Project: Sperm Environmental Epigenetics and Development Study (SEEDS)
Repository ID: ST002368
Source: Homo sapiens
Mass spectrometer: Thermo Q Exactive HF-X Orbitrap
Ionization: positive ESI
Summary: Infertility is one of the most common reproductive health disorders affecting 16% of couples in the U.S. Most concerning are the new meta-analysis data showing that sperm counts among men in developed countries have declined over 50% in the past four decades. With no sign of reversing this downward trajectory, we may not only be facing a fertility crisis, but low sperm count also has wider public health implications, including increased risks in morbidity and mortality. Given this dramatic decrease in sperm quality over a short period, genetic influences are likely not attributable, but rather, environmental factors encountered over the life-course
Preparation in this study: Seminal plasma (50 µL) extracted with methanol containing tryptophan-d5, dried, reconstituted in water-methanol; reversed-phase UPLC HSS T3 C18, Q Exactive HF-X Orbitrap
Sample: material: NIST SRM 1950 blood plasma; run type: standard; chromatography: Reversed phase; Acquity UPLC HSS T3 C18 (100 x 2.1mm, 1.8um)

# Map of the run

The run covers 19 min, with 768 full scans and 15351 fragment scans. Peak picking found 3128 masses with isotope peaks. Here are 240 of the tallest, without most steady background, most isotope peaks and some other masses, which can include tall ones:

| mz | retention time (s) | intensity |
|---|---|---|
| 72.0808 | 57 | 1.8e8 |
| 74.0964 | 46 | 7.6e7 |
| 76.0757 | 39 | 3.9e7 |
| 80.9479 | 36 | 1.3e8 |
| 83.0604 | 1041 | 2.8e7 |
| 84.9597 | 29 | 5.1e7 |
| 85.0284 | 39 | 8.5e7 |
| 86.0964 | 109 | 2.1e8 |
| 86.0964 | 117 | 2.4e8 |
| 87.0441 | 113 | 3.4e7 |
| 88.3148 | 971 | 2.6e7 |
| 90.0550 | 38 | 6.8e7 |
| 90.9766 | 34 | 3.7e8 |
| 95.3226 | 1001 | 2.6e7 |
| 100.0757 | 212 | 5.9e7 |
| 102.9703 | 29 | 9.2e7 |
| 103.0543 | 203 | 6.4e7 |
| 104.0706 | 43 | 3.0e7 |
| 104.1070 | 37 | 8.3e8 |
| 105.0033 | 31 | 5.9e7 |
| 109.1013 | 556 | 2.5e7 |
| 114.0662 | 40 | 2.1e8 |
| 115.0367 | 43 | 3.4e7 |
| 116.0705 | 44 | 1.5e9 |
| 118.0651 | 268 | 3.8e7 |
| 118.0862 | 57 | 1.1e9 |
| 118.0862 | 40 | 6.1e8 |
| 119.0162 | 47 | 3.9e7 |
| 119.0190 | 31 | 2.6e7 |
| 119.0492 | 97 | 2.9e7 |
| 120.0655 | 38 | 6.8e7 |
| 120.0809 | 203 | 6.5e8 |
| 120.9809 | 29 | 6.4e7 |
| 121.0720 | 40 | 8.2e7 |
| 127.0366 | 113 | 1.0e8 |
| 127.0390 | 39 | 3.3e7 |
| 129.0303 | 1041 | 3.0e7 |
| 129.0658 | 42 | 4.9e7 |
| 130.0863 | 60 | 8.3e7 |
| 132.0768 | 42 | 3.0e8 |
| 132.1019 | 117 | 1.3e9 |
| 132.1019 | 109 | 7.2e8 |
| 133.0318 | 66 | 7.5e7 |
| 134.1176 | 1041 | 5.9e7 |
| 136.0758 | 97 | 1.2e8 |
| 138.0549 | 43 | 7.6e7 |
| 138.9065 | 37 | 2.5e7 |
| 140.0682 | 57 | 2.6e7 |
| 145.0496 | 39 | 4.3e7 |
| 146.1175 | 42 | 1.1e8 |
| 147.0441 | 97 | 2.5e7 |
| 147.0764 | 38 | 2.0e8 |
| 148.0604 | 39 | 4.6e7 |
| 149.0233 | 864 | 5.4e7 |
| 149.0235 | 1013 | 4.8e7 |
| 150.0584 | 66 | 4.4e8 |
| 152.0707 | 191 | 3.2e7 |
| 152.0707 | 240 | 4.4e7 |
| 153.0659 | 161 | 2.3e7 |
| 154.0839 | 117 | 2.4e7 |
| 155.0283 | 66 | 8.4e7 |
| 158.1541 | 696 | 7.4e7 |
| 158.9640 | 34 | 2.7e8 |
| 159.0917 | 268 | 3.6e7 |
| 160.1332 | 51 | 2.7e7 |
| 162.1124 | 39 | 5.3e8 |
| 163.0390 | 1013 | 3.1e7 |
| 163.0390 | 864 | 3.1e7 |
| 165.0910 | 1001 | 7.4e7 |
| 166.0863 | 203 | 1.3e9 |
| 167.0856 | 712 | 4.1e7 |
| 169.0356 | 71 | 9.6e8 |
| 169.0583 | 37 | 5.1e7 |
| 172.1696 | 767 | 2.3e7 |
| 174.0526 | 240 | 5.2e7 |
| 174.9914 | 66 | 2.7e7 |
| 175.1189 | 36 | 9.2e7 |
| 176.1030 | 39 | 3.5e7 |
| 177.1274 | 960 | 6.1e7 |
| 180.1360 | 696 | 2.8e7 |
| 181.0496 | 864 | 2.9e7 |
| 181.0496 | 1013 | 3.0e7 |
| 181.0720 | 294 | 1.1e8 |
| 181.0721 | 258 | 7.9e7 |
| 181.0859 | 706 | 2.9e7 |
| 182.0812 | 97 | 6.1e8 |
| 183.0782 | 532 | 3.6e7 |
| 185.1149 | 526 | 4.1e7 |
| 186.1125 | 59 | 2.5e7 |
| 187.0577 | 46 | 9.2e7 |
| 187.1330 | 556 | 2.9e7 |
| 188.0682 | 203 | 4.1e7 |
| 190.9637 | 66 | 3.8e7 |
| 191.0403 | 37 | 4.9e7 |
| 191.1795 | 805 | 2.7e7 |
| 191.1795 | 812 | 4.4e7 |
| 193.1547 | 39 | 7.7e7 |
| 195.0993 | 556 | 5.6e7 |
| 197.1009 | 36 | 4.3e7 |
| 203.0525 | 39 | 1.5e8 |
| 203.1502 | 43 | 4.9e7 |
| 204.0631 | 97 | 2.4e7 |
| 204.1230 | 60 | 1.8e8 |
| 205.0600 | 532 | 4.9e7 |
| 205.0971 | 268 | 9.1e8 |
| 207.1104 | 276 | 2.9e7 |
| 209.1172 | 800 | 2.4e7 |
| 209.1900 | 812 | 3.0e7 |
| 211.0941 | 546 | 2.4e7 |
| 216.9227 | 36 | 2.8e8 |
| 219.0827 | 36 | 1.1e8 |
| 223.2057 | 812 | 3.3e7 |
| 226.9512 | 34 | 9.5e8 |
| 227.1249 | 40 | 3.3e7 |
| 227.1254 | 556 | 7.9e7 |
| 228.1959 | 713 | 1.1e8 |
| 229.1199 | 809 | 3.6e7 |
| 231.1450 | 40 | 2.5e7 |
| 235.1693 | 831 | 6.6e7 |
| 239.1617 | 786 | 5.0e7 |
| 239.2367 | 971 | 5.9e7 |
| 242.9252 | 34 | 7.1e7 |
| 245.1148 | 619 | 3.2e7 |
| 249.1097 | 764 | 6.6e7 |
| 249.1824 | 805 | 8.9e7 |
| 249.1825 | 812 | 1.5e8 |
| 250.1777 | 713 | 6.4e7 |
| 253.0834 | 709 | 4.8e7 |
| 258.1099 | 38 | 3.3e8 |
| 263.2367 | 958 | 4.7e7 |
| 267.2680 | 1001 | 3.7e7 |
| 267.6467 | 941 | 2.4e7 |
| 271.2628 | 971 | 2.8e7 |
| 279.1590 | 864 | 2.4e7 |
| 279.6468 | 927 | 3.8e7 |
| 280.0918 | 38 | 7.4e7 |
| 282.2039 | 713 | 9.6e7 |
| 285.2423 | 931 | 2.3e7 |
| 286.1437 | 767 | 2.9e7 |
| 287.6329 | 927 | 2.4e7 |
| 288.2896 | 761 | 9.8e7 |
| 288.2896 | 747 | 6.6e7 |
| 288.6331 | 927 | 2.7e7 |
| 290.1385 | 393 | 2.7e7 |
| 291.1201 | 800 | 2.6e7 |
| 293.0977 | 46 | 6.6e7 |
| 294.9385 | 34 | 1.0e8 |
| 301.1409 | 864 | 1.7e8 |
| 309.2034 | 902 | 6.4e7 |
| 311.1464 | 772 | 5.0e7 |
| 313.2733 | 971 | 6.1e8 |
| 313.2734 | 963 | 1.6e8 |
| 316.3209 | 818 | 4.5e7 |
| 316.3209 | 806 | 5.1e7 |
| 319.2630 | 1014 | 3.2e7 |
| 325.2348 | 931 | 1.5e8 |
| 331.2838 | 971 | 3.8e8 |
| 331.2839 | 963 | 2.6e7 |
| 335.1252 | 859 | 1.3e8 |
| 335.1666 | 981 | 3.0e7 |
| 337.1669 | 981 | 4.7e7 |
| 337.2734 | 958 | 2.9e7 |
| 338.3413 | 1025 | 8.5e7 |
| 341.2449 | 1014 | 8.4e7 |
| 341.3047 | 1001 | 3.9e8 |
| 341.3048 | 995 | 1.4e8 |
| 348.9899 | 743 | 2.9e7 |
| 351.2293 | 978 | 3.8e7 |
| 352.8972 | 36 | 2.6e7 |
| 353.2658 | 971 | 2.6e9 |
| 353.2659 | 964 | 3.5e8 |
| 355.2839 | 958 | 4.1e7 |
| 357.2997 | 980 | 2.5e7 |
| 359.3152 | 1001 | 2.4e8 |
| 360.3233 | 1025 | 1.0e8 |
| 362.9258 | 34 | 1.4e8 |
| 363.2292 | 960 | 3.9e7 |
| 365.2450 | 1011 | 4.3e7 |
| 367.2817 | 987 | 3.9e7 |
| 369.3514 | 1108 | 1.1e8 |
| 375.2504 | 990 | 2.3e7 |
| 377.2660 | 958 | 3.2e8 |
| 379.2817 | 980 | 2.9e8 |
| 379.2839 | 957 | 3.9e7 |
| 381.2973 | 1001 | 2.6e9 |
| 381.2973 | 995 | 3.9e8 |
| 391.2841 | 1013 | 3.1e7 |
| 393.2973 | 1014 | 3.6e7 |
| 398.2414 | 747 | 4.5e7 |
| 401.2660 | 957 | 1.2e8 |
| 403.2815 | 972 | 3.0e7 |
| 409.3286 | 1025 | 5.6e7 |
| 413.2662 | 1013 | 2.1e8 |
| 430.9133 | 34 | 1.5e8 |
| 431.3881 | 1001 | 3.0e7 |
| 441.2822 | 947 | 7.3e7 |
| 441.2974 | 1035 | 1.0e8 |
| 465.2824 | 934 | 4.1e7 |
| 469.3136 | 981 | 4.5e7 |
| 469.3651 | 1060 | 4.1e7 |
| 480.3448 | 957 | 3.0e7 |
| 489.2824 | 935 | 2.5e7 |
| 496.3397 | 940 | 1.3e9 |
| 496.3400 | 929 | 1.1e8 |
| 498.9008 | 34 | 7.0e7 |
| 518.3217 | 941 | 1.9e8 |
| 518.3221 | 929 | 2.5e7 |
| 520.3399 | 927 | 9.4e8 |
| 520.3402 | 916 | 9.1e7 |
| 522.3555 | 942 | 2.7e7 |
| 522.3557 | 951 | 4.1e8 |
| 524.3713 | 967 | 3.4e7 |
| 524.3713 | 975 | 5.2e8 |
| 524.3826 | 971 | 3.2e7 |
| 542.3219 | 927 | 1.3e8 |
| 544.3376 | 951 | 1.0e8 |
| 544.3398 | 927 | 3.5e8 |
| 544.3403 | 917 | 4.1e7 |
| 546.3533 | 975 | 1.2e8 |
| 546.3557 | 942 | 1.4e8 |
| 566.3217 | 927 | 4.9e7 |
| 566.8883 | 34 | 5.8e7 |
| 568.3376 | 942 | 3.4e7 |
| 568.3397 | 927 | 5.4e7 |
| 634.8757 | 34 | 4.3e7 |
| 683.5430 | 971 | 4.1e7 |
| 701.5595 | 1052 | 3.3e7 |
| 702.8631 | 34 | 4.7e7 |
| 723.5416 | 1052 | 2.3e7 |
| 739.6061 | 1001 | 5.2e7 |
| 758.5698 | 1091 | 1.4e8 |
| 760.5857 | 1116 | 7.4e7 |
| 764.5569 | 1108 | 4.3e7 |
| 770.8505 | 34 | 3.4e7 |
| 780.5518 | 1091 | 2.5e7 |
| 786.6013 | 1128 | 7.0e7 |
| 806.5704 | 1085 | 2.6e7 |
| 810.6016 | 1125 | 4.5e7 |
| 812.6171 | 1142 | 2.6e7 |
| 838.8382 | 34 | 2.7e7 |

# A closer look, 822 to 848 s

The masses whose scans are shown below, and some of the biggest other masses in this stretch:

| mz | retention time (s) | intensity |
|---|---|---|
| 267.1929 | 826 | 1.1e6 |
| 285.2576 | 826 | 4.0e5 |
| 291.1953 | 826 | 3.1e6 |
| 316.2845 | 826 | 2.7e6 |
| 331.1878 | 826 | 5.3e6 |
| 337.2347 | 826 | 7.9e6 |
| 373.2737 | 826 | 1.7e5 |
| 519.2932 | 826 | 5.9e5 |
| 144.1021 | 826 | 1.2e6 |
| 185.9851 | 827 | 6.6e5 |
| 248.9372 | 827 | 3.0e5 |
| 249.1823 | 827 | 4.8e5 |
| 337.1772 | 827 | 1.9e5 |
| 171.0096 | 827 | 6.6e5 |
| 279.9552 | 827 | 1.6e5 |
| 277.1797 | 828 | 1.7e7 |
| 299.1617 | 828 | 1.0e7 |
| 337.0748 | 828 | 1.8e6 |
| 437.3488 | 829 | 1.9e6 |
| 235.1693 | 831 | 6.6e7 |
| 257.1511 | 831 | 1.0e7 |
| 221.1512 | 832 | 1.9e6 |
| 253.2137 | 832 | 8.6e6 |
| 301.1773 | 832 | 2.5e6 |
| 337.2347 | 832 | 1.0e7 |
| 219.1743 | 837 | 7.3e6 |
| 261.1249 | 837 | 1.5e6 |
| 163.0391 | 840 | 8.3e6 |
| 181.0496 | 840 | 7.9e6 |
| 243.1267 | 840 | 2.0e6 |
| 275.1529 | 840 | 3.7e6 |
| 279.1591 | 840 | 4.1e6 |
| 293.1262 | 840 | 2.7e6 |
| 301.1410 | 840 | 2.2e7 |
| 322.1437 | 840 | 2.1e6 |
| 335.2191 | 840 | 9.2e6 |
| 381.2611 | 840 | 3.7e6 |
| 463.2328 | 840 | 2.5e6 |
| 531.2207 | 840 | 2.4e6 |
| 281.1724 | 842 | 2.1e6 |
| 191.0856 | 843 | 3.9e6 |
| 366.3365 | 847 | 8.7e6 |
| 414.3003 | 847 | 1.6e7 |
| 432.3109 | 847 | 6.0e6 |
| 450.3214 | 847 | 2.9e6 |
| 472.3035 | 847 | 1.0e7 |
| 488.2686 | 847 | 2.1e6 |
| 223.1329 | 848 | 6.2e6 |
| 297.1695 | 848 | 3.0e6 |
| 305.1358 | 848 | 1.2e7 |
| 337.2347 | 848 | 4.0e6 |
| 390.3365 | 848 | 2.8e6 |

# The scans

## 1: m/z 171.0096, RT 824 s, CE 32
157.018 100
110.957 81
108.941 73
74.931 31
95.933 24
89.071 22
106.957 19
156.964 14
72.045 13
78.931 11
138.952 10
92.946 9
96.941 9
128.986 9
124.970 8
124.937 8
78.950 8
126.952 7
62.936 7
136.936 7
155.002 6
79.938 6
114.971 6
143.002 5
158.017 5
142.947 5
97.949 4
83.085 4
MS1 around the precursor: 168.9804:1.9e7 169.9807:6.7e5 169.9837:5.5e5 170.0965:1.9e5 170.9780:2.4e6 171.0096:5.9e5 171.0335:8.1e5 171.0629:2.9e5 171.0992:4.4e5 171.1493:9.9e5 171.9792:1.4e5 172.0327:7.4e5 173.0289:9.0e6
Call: Likely inorganic or metal-containing ion. The spectrum may be mixed.

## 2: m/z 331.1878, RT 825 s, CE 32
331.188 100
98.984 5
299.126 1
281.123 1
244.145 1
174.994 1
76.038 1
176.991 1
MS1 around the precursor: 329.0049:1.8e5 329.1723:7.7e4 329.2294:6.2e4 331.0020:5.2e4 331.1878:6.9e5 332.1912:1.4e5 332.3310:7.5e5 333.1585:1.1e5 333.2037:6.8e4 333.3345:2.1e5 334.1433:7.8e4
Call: Ion formula probably C18H28NaO4+.

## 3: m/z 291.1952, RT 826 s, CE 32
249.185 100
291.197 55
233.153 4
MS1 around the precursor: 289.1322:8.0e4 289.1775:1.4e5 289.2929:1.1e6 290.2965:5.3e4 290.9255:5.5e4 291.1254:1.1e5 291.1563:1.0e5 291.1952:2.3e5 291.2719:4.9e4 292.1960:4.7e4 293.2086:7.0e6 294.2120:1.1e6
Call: The ion is C18H27O3+.
Peak formulas, by exact mass: 233.153 = C15H21O2+ (C3H6O lost); 249.185 = C16H25O2+ (C2H2O lost); 291.197 = C18H27O3+ (precursor)

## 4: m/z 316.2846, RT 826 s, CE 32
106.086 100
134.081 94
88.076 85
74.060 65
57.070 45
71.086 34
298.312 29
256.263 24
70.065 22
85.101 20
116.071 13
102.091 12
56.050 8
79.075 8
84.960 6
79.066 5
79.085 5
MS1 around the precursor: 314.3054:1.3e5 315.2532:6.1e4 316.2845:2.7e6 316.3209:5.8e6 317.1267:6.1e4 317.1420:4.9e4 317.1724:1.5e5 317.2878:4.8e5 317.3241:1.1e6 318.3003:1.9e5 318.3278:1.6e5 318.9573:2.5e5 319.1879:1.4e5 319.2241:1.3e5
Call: Likely formula C18H37NO3 ([M+H]+, ion C18H38NO3+). The spectrum may be mixed.
Peak formulas, by exact mass: 56.050 = C3H6N+; 57.070 = C4H9+; 70.065 = C4H8N+; 71.086 = C5H11+; 74.060 = C3H8NO+; 85.101 = C6H13+; 88.076 = C4H10NO+; 102.091 = C5H12NO+; 106.086 = C4H12NO2+; 116.071 = C5H10NO2+; 134.081 = C5H12NO3+ (C13H26 lost); 256.263 = C16H34NO+ (C2H4O2 lost)

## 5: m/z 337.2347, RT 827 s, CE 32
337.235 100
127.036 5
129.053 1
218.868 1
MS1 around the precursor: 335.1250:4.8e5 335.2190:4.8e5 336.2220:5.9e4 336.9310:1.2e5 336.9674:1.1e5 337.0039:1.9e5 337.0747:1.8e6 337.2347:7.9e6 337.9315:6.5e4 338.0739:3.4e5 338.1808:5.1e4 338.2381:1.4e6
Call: Ion formula probably C18H34NaO4+. Another ion of the same compound would help confirm this.
Peak formulas, by exact mass: 127.036 = C4H8NaO3+; 129.053 = C4H10NaO3+; 337.235 = C18H34NaO4+ (precursor)

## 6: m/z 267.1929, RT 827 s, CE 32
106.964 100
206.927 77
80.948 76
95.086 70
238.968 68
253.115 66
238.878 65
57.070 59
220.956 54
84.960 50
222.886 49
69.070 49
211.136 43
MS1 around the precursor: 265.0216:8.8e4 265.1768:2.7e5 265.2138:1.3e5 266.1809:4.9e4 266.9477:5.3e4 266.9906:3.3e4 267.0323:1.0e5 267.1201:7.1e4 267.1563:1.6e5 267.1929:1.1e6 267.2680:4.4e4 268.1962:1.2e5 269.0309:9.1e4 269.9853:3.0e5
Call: Likely inorganic or metal-containing ion.

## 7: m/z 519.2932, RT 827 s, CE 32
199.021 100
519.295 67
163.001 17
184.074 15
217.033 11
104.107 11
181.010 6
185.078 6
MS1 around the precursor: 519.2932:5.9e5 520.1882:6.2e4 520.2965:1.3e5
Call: [M+Na]+ of C27H44O8; probably Pregnanediol glucuronide, CC(O)C1CCC2C3CCC4CC(OC5OC(C(=O)O)C(O)C(O)C5O)CCC4(C)C3CCC12C or a near isomer. Likely class: Steroids and steroid derivatives.
Peak formulas, by exact mass: 181.010 = C6H6NaO5+; 199.021 = C6H8NaO6+; 217.033 = C8H9O7+; 519.295 = C27H44NaO8+ (precursor)

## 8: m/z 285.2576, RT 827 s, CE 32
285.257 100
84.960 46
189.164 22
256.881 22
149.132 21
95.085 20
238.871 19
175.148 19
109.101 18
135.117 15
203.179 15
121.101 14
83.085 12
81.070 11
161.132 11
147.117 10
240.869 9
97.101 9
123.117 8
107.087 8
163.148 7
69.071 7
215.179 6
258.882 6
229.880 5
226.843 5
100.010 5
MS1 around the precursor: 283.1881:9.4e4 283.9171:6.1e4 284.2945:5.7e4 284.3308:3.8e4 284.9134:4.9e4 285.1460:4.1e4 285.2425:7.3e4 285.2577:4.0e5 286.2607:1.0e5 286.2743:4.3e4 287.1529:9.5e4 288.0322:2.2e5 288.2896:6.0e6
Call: Ion formula probably C21H33+.
Peak formulas, by exact mass: 69.071 = C5H9+; 81.070 = C6H9+; 83.085 = C6H11+; 95.085 = C7H11+ (C14H22 lost); 97.101 = C7H13+ (C14H20 lost); 107.087 = C8H11+ (C13H22 lost); 109.101 = C8H13+ (C13H20 lost); 121.101 = C9H13+ (C12H20 lost); 123.117 = C9H15+ (C12H18 lost); 135.117 = C10H15+ (C11H18 lost); 147.117 = C11H15+ (C10H18 lost); 149.132 = C11H17+ (C10H16 lost); 161.132 = C12H17+ (C9H16 lost); 163.148 = C12H19+ (C9H14 lost); 175.148 = C13H19+ (C8H14 lost); 189.164 = C14H21+ (C7H12 lost); 203.179 = C15H23+ (C6H10 lost); 215.179 = C16H23+ (C5H10 lost); 285.257 = C21H33+ (precursor)

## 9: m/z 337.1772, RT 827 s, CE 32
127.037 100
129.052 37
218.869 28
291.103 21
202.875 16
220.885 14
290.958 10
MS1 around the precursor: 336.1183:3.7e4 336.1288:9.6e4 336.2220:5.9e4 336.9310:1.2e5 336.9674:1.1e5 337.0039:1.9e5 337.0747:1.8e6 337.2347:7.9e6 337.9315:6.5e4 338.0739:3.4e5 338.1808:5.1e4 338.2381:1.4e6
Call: The ion is C20H26NaO3+. Another ion of the same compound would help confirm this.
Peak formulas, by exact mass: 127.037 = C4H8NaO3+; 129.052 = C4H10NaO3+

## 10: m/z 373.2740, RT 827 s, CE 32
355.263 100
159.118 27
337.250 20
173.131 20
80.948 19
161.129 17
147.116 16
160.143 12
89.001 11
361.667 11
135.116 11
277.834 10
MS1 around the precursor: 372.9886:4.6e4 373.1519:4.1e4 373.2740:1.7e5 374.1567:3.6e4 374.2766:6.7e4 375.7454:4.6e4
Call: The ion is C24H37O3+. Likely class: Steroids and steroid derivatives.
Peak formulas, by exact mass: 147.116 = C11H15+; 159.118 = C12H15+; 355.263 = C24H35O2+ (H2O lost)

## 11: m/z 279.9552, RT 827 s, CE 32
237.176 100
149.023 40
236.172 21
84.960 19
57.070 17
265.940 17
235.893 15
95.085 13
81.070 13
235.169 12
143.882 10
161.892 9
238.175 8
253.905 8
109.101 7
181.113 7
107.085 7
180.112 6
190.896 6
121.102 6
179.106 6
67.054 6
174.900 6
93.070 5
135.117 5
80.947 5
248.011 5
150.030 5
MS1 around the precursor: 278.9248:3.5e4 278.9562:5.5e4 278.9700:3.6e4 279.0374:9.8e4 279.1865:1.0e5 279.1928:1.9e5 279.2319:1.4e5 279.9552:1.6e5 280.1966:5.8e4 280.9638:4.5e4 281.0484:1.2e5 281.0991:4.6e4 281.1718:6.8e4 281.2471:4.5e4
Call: Likely inorganic or metal-containing ion. A better scan would help confirm this. The spectrum may be mixed.

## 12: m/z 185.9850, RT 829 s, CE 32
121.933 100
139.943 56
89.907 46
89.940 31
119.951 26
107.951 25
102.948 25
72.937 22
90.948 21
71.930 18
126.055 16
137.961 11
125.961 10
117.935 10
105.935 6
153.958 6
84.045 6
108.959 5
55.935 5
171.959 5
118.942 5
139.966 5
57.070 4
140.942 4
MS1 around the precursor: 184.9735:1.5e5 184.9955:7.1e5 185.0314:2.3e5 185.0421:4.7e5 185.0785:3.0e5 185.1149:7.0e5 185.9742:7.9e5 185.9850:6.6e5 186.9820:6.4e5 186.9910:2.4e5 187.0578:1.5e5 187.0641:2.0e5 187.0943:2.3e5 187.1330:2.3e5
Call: Likely inorganic or metal-containing ion. The spectrum may be mixed.

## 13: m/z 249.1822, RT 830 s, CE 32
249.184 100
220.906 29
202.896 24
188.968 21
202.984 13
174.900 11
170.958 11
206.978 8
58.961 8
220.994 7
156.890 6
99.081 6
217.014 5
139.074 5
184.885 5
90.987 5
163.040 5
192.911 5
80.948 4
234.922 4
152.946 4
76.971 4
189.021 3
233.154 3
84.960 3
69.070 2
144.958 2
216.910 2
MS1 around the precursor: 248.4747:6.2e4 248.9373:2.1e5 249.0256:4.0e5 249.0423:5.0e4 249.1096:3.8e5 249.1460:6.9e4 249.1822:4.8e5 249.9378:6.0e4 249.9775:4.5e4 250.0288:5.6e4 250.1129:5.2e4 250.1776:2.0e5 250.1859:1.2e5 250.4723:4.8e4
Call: Likely inorganic or metal-containing ion. The spectrum may be mixed.

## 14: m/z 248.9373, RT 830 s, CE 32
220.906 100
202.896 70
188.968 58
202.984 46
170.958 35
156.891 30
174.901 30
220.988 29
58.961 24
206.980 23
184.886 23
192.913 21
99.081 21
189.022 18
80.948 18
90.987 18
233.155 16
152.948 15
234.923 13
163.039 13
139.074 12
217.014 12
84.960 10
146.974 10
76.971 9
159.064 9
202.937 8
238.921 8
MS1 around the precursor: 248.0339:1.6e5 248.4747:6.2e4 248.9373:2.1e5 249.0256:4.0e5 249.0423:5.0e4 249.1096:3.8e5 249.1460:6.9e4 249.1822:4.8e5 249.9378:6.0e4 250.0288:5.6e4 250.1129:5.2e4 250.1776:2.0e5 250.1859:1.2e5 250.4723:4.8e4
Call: Likely inorganic or metal-containing ion. The spectrum may be mixed.

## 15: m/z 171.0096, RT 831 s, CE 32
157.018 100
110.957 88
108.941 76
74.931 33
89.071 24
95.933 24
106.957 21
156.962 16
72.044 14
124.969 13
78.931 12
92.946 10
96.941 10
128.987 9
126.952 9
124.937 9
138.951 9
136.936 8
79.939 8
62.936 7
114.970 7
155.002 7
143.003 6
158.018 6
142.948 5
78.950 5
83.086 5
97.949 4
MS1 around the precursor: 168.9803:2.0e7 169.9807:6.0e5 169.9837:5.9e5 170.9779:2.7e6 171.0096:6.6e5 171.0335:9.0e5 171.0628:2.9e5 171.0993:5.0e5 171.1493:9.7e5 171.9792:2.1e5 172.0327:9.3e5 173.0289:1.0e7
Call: Likely inorganic or metal-containing ion. The spectrum may be mixed.

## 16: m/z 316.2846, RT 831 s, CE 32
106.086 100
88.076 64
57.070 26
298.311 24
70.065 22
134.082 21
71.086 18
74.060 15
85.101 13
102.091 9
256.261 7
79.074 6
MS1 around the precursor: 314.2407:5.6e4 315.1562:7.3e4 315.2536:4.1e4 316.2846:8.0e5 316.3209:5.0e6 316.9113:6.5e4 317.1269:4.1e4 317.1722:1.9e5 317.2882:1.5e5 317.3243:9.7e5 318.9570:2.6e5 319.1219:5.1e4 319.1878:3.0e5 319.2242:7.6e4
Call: Likely formula C18H37NO3 ([M+H]+, ion C18H38NO3+). The spectrum may be mixed.
Chance of each structure for C18H37NO3 [M+H]+: N,N-bis(2-hydroxyethyl)tetradecanamide, CCCCCCCCCCCCCC(=O)N(CCO)CCO, p=0.25; other, p=0.75
Peak formulas, by exact mass: 57.070 = C4H9+; 70.065 = C4H8N+; 71.086 = C5H11+; 74.060 = C3H8NO+; 85.101 = C6H13+; 88.076 = C4H10NO+; 102.091 = C5H12NO+; 106.086 = C4H12NO2+; 134.082 = C5H12NO3+ (C13H26 lost)

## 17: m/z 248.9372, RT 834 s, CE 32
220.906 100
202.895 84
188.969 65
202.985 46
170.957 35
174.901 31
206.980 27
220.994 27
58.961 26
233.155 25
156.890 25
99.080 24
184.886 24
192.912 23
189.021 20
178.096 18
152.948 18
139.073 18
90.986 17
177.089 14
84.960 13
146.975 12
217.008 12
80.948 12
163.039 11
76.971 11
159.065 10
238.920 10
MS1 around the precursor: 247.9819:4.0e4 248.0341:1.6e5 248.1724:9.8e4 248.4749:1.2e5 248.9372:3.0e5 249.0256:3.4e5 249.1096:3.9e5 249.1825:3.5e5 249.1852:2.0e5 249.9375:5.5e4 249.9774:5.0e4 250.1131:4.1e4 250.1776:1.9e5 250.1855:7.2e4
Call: Likely inorganic or metal-containing ion. The spectrum may be mixed.

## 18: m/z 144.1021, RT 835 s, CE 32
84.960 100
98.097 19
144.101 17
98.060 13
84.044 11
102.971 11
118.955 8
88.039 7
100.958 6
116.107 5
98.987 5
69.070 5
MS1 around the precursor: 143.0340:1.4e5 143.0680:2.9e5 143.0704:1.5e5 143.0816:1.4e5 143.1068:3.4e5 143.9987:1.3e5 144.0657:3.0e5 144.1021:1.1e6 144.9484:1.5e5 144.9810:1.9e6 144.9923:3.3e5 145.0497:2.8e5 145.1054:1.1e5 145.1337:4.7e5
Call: The ion is C7H14NO2+. Much of the strong signal is not assigned to this ion.

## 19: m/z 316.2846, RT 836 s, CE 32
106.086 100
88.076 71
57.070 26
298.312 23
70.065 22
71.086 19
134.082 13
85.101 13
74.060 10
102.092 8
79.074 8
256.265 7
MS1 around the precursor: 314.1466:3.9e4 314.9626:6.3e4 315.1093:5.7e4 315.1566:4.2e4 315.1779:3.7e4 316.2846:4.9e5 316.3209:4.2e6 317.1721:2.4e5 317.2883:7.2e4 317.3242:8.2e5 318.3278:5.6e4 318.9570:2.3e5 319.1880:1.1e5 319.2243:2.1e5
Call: Likely formula C18H37NO3 ([M+H]+, ion C18H38NO3+). The spectrum may be mixed.
Chance of each structure for C18H37NO3 [M+H]+: N,N-bis(2-hydroxyethyl)tetradecanamide, CCCCCCCCCCCCCC(=O)N(CCO)CCO, p=0.25; other, p=0.75
Peak formulas, by exact mass: 57.070 = C4H9+; 70.065 = C4H8N+; 71.086 = C5H11+; 74.060 = C3H8NO+; 85.101 = C6H13+; 88.076 = C4H10NO+; 102.092 = C5H12NO+; 106.086 = C4H12NO2+; 134.082 = C5H12NO3+ (C13H26 lost)

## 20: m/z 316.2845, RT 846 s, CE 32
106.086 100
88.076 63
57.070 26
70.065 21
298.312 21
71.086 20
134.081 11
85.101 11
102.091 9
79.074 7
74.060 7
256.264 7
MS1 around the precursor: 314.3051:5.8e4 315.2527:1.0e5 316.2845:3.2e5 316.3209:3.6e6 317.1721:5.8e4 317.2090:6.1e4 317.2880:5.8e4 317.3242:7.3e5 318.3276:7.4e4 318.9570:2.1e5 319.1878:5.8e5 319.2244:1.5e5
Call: Likely formula C18H37NO3 ([M+H]+, ion C18H38NO3+). The spectrum may be mixed.
Chance of each structure for C18H37NO3 [M+H]+: N,N-bis(2-hydroxyethyl)tetradecanamide, CCCCCCCCCCCCCC(=O)N(CCO)CCO, p=0.25; other, p=0.75
Peak formulas, by exact mass: 57.070 = C4H9+; 70.065 = C4H8N+; 71.086 = C5H11+; 74.060 = C3H8NO+; 85.101 = C6H13+; 88.076 = C4H10NO+; 102.091 = C5H12NO+; 106.086 = C4H12NO2+; 134.081 = C5H12NO3+ (C13H26 lost); 256.264 = C16H34NO+ (C2H4O2 lost)

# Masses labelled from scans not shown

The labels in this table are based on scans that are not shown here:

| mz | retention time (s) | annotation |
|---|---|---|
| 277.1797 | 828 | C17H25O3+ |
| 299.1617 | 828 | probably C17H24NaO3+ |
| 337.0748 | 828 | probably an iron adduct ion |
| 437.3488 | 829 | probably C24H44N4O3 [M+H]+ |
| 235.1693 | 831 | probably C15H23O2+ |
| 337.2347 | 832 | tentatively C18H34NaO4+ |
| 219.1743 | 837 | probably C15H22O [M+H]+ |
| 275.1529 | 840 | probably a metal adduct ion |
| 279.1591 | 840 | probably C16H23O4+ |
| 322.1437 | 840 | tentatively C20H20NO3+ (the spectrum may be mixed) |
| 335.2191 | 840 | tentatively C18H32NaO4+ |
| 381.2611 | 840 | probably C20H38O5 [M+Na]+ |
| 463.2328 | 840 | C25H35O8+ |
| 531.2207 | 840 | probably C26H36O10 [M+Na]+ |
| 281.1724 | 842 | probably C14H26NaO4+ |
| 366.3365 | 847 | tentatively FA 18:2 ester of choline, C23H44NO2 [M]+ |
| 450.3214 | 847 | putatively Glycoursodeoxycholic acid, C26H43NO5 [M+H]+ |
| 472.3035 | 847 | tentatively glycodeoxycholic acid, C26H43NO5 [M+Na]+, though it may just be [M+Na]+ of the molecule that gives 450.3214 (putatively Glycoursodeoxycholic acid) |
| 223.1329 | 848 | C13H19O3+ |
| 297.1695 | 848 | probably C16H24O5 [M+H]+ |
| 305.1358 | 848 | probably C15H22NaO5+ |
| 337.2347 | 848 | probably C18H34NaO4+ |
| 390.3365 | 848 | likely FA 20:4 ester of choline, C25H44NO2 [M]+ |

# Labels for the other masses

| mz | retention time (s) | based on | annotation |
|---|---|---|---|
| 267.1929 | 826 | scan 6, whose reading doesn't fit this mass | unlabelled |
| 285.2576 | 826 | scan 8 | tentatively C21H33+ |
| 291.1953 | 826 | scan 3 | C18H27O3+ |
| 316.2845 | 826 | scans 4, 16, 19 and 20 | probably C18H37NO3 [M+H]+ (the spectrum may be mixed) |
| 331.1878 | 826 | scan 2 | tentatively C18H28NaO4+ |
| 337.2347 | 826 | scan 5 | tentatively C18H34NaO4+ |
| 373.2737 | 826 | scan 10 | C24H37O3+ |
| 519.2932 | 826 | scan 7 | likely Pregnanediol glucuronide or an isomer, C27H44O8 [M+Na]+ |
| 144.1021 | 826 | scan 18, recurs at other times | probably C7H14NO2+ (the spectrum may be mixed) (perhaps background, or a peak's tail) |
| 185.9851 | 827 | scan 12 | probably an inorganic or metal-containing ion |
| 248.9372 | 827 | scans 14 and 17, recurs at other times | probably an inorganic or metal-containing ion (perhaps background, or a peak's tail) |
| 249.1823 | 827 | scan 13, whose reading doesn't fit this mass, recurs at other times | unlabelled (perhaps background, or a peak's tail) |
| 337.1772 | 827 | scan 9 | probably C20H26NaO3+ |
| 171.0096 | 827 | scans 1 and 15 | probably an inorganic or metal-containing ion |
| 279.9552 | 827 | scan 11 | probably an inorganic or metal-containing ion |
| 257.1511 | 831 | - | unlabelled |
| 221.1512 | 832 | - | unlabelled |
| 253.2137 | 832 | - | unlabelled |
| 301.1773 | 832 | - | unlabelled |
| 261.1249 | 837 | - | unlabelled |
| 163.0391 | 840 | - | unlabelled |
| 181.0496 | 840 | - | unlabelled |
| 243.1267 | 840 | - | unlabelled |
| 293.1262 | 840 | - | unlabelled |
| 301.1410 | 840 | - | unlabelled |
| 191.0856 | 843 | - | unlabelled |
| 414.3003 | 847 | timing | probably [M+H-2H2O]+ of the molecule that gives 450.3214 (putatively Glycoursodeoxycholic acid) |
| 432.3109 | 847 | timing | probably [M+H-H2O]+ of the molecule that gives 450.3214 (putatively Glycoursodeoxycholic acid) |
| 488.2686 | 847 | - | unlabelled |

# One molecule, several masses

- At 847 s, 3 masses probably come from one molecule, putatively Glycoursodeoxycholic acid (C26H43NO5): 450.3214 [M+H]+, 432.3109 [M+H-H2O]+ and 414.3003 [M+H-2H2O]+.